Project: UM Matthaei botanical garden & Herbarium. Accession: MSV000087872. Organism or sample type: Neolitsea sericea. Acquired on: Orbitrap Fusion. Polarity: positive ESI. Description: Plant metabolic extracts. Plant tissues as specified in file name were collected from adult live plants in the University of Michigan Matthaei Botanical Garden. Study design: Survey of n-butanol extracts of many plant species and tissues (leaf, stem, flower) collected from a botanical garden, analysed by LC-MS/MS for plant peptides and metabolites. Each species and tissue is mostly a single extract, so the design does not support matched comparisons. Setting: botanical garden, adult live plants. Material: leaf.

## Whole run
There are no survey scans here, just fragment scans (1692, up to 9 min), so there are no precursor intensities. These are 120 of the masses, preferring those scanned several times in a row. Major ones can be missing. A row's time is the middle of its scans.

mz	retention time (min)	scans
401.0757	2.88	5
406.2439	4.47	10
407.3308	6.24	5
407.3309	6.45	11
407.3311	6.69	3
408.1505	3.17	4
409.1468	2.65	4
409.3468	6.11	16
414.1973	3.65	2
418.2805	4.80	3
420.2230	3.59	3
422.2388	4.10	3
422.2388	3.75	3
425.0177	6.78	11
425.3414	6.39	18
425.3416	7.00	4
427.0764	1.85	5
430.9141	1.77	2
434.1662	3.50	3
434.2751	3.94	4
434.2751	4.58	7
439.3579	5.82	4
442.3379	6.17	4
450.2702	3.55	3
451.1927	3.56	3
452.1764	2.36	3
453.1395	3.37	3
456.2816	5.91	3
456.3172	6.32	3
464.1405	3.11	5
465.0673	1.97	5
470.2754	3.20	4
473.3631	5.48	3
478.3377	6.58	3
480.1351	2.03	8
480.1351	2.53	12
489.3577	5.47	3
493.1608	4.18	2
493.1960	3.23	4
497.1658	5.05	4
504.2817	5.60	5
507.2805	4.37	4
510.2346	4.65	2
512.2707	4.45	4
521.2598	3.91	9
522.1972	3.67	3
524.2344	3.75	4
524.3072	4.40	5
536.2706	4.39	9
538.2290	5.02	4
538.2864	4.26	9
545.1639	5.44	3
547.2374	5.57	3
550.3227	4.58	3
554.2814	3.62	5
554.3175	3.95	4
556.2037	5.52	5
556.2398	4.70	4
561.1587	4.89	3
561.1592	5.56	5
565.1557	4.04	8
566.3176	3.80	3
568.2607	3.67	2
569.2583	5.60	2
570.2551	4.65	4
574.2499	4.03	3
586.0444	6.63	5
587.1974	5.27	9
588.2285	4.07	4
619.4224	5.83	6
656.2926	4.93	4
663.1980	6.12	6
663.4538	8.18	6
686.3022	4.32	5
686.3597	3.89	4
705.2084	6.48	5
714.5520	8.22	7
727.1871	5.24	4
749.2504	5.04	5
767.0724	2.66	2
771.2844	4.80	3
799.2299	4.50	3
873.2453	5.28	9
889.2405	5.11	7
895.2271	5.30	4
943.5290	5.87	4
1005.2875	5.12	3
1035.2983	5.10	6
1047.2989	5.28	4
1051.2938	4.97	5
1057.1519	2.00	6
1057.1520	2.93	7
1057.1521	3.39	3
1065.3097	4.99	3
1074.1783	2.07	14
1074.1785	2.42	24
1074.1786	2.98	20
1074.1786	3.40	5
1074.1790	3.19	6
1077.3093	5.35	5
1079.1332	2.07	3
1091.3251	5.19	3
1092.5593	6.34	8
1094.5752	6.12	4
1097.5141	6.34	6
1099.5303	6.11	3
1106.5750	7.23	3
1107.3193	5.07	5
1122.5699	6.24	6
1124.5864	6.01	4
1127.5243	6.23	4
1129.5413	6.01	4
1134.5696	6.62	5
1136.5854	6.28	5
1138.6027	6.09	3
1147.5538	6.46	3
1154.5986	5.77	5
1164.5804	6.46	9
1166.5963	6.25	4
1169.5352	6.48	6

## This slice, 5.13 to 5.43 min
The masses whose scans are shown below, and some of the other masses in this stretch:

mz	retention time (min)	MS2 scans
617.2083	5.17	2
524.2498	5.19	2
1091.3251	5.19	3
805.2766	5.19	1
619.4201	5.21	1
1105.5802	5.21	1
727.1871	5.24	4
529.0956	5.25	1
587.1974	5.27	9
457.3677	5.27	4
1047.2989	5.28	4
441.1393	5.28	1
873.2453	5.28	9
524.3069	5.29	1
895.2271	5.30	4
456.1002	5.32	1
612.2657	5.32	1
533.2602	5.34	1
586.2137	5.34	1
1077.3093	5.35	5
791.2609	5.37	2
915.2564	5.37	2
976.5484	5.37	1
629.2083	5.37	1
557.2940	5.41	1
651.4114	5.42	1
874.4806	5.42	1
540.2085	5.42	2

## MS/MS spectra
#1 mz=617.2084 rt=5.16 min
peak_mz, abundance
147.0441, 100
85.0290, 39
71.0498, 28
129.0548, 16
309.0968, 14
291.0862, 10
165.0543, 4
Assigned ions: 147.0441 C9H7O2+, 85.0290 C4H5O2+, 71.0498 C4H7O+. Composition C27H37O16+; not identified further.

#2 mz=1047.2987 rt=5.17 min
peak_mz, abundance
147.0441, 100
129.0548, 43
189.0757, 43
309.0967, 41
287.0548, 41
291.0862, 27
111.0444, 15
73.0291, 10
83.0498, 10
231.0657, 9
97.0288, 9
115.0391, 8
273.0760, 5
Fragments: 309.0967 C15H17O7+, 189.0757 C8H13O5+, 147.0441 C9H7O2+, 129.0548 C6H9O3+. Composition C48H55O26+; not identified further. Class: Flavonoids.

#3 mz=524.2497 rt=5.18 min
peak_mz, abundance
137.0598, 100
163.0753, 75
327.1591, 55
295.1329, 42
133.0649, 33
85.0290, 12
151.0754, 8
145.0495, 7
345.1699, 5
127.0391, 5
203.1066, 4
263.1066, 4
Assigned product ions: 327.1591 C20H23O4+, 163.0753 C10H11O2+, 137.0598 C8H9O2+, 133.0649 C9H9O+. C26H38NO10+; most likely C26H34O10 as [M+NH4]+. No structure assigned.

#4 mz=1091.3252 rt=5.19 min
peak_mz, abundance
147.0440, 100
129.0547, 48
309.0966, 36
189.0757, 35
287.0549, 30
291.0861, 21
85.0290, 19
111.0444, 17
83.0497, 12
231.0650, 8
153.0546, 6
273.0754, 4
Assigned product ions: 309.0966 C15H17O7+, 189.0757 C8H13O5+, 147.0440 C9H7O2+, 129.0547 C6H9O3+. Composition C50H59O27+; not identified further.

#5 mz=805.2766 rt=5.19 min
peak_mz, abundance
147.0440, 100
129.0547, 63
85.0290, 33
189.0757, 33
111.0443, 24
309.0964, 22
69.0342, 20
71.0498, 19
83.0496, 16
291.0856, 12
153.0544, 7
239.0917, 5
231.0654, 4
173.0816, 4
Assigned product ions: 147.0440 C9H7O2+, 129.0547 C6H9O3+. Ion formula probably C35H49O21+.

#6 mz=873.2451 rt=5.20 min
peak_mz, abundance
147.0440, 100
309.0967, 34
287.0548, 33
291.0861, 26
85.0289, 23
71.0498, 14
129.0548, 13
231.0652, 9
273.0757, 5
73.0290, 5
Assigned product ions: 309.0967 C15H17O7+, 291.0861 C15H15O6+, 287.0548 C15H11O6+, 147.0440 C9H7O2+, 85.0289 C4H5O2+, 71.0498 C4H7O+. camellikaempferoside A, CC1OC(OCC2OC(Oc3c(-c4ccc(O)cc4)oc4cc(O)cc(O)c4c3=O)C(OC(=O)C=Cc3ccc(O)cc3)C(OC3OCC(O)C(O)C3O)C2O)C(O)C(O)C1O or a close isomer (C41H44O21, [M+H]+). Class: Flavonoids.
Candidates for C41H44O21 [M+H]+, with the chance of each:
- camellikaempferoside A, CC1OC(OCC2OC(Oc3c(-c4ccc(O)cc4)oc4cc(O)cc(O)c4c3=O)C(OC(=O)C=Cc3ccc(O)cc3)C(OC3OCC(O)C(O)C3O)C2O)C(O)C(O)C1O, p=11%
- CC1OC(Oc2cc(O)c3c(=O)c(OC4OCC(O)C(O)C4OC4OC(COC(=O)C=Cc5ccc(O)cc5)C(O)C(O)C4O)c(-c4ccc(O)cc4)oc3c2)C(O)C(O)C1O, p=9%
- CC1OC(OC2C(Oc3c(-c4ccc(O)cc4)oc4cc(OC5OC(CO)C(O)C5O)cc(O)c4c3=O)OC(CO)C(O)C2OC(=O)C=Cc2ccc(O)cc2)C(O)C(O)C1O (in silico), p=7%
- not listed, p=73%

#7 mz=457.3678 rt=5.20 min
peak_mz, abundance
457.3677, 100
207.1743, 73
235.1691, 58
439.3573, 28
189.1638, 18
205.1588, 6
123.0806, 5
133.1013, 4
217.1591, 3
Assigned ions: 235.1691 C15H23O2+, 207.1743 C14H23O+. Composition C30H49O3+; not identified further. Class: Prenol lipids.

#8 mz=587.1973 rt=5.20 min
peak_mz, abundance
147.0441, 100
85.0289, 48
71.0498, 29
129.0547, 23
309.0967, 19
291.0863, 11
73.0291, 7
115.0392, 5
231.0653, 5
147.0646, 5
Fragments: 147.0441 C9H7O2+, 129.0547 C6H9O3+, 85.0289 C4H5O2+, 71.0498 C4H7O+. Composition C26H35O15+; not identified further.

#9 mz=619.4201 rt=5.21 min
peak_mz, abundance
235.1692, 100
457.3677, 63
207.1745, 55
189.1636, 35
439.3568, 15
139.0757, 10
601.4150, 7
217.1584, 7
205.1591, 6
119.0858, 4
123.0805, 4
Mass differences fit C6H10O5 to 457.3677, C6H12O6 to 439.3568. Assigned product ions: 457.3677 C30H49O3+, 439.3568 C30H47O2+, 235.1692 C15H23O2+, 207.1745 C14H23O+, 189.1636 C14H21+, 139.0757 C8H11O2+. Ion formula probably C36H59O8+.

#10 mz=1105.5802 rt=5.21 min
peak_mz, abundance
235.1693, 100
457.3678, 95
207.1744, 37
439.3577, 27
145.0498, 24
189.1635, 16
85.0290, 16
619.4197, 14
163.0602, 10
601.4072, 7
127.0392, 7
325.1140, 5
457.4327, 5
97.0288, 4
Assigned product ions: 457.3678 C30H49O3+, 235.1693 C15H23O2+, 207.1744 C14H23O+. C54H89O23+; most likely C54H88O23 as [M+H]+. No structure assigned. Class: Prenol lipids.
Candidates for C54H88O23 [M+H]+, with the chance of each:
- Calenduloside D, CC1(C)CCC2(C(=O)OC3OC(CO)C(O)C(O)C3O)CCC3(C)C(=CCC4C5(C)CCC(OC6OC(CO)C(O)C(OC7OC(CO)C(O)C(O)C7O)C6OC6OC(CO)C(O)C(O)C6O)C(C)(C)C5CCC43C)C2C1, p=10%
- not listed, p=90%

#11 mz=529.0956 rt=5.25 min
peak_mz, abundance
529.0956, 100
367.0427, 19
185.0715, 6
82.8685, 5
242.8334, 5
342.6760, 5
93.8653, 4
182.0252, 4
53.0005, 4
Mass differences fit C6H10O5 to 367.0427. Peaks explained: 367.0427 C17H12NaO8+, 53.0005 CH2NaO+. Ion formula probably C23H22NaO13+.

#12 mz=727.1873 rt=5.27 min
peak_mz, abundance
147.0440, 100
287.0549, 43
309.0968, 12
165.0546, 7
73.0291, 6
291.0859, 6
Peaks explained: 287.0549 C15H11O6+, 147.0440 C9H7O2+. Composition C35H35O17+; not identified further. Class: Flavonoids.

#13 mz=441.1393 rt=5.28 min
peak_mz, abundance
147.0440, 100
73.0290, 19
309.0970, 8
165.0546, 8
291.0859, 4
Fragments: 309.0970 C15H17O7+, 147.0440 C9H7O2+, 73.0290 C3H5O2+. Composition C20H25O11+; not identified further. Class: Cinnamic acids and derivatives.

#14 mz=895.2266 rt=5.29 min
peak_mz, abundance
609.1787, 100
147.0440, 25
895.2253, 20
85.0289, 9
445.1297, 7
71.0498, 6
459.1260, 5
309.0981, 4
Comes out with scan 6, and together they fit one molecule, C41H44O21, as [M+H]+ there and [M+Na]+ here. Assigned ions: 609.1787 C26H34NaO15+, 147.0440 C9H7O2+. [M+Na]+ of C41H44O21; a weak lead is camellikaempferoside A, CC1OC(OCC2OC(Oc3c(-c4ccc(O)cc4)oc4cc(O)cc(O)c4c3=O)C(OC(=O)C=Cc3ccc(O)cc3)C(OC3OCC(O)C(O)C3O)C2O)C(O)C(O)C1O or something close to it. Class: Flavonoids.

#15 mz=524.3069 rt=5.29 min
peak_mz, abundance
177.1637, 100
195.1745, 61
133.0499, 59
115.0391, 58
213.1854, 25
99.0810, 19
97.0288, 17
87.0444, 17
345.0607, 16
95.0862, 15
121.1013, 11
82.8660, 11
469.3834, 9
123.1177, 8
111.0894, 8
Peaks explained: 213.1854 C13H25O2+, 195.1745 C13H23O+, 177.1637 C13H21+, 133.0499 C5H9O4+, 115.0391 C5H7O3+, 99.0810 C6H11O+. [M+NH4]+ of C24H42O11; a weak lead is CC(O)C=CC1C(C)CC(OC2OC(COC3OCC(O)(CO)C3O)C(O)C(O)C2O)CC1(C)C or something close to it. Class: Prenol lipids.

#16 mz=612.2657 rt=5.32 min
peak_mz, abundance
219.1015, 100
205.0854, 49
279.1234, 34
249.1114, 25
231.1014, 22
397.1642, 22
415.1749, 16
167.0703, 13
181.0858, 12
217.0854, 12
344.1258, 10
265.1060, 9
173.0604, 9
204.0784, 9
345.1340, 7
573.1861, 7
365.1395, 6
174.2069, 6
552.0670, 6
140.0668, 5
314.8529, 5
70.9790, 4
Fragments: 279.1234 C15H19O5+, 219.1015 C13H15O3+, 205.0854 C12H13O3+. C29H42NO13+; most likely C29H38O13 as [M+NH4]+. No structure assigned. Class: Lignan glycosides.
Candidates for C29H38O13 [M+NH4]+, with the chance of each:
- COc1cc(C2OCC3C(c4cc(OC)c(OC5OC(CO)C(O)C(O)C5O)c(OC)c4)OCC23)cc(OC)c1OC, p=18%
- COc1cc(C2OCC3C(c4cc(OC)c(OC)c(OC5OC(CO)C(O)C(O)C5O)c4)OCC23)cc(OC)c1OC (in silico), p=3%
- not listed, p=79%

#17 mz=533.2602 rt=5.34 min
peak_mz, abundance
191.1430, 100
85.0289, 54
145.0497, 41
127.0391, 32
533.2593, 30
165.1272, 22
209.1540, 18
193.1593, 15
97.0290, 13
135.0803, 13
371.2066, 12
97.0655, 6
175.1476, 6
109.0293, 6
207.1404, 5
Fragment formulas: 209.1540 C13H21O2+, 191.1430 C13H19O+, 165.1272 C11H17O+, 145.0497 C6H9O4+, 127.0391 C6H7O3+, 85.0289 C4H5O2+. Composition C25H41O12+; not identified further.

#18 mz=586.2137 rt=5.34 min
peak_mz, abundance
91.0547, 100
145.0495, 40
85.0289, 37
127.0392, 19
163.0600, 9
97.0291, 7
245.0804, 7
Fragments: 145.0495 C6H9O4+, 127.0392 C6H7O3+, 91.0547 C7H7+, 85.0289 C4H5O2+. C26H36NO14+; most likely C26H32O14 as [M+NH4]+. No structure assigned.

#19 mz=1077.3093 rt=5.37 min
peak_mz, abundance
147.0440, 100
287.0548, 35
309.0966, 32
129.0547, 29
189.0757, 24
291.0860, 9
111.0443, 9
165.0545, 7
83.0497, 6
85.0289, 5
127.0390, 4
Assigned product ions: 309.0966 C15H17O7+, 291.0860 C15H15O6+, 287.0548 C15H11O6+, 189.0757 C8H13O5+, 147.0440 C9H7O2+, 129.0547 C6H9O3+. Composition C49H57O27+; not identified further. Class: Flavonoids.

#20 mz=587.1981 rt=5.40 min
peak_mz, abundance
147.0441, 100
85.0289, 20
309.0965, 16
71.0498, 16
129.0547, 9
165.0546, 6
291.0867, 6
Peaks explained: 309.0965 C15H17O7+, 165.0546 C9H9O3+, 147.0441 C9H7O2+, 129.0547 C6H9O3+, 85.0289 C4H5O2+, 71.0498 C4H7O+. Composition C26H35O15+; not identified further.

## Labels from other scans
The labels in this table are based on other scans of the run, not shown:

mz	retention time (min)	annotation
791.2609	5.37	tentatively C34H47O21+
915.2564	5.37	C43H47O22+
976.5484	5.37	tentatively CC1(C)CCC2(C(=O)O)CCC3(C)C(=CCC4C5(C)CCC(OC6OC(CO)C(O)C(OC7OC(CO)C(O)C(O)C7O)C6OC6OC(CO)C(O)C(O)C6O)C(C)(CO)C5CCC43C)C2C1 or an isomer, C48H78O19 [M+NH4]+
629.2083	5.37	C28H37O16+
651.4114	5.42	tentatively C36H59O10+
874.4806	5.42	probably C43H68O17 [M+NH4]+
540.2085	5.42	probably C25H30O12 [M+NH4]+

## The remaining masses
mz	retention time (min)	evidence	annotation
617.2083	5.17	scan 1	C27H37O16+
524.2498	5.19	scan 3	probably C26H34O10 [M+NH4]+
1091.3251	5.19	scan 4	C50H59O27+
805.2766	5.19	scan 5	tentatively C35H49O21+
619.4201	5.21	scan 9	tentatively C36H59O8+
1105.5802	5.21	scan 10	probably C54H88O23 [M+H]+
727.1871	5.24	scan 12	C35H35O17+
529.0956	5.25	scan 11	tentatively C23H22NaO13+
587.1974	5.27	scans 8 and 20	C26H35O15+
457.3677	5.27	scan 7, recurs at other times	C30H49O3+ (perhaps background, or a peak's tail)
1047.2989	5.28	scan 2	C48H55O26+
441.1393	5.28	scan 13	C20H25O11+
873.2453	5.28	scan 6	camellikaempferoside A or an isomer, C41H44O21 [M+H]+
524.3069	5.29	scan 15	tentatively CC(O)C=CC1C(C)CC(OC2OC(COC3OCC(O)(CO)C3O)C(O)C(O)C2O)CC1(C)C or an isomer, C24H42O11 [M+NH4]+
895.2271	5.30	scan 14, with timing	probably [M+Na]+ of the molecule that gives 873.2453 (camellikaempferoside A or an isomer)
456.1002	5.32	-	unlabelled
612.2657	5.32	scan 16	probably C29H38O13 [M+NH4]+
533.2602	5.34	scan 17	C25H41O12+
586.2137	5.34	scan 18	probably C26H32O14 [M+NH4]+
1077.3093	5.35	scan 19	C49H57O27+
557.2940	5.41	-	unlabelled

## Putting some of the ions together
- At 5.28 min, 2 masses probably come from one molecule, camellikaempferoside A or an isomer (C41H44O21): 873.2453 [M+H]+ and 895.2271 [M+Na]+.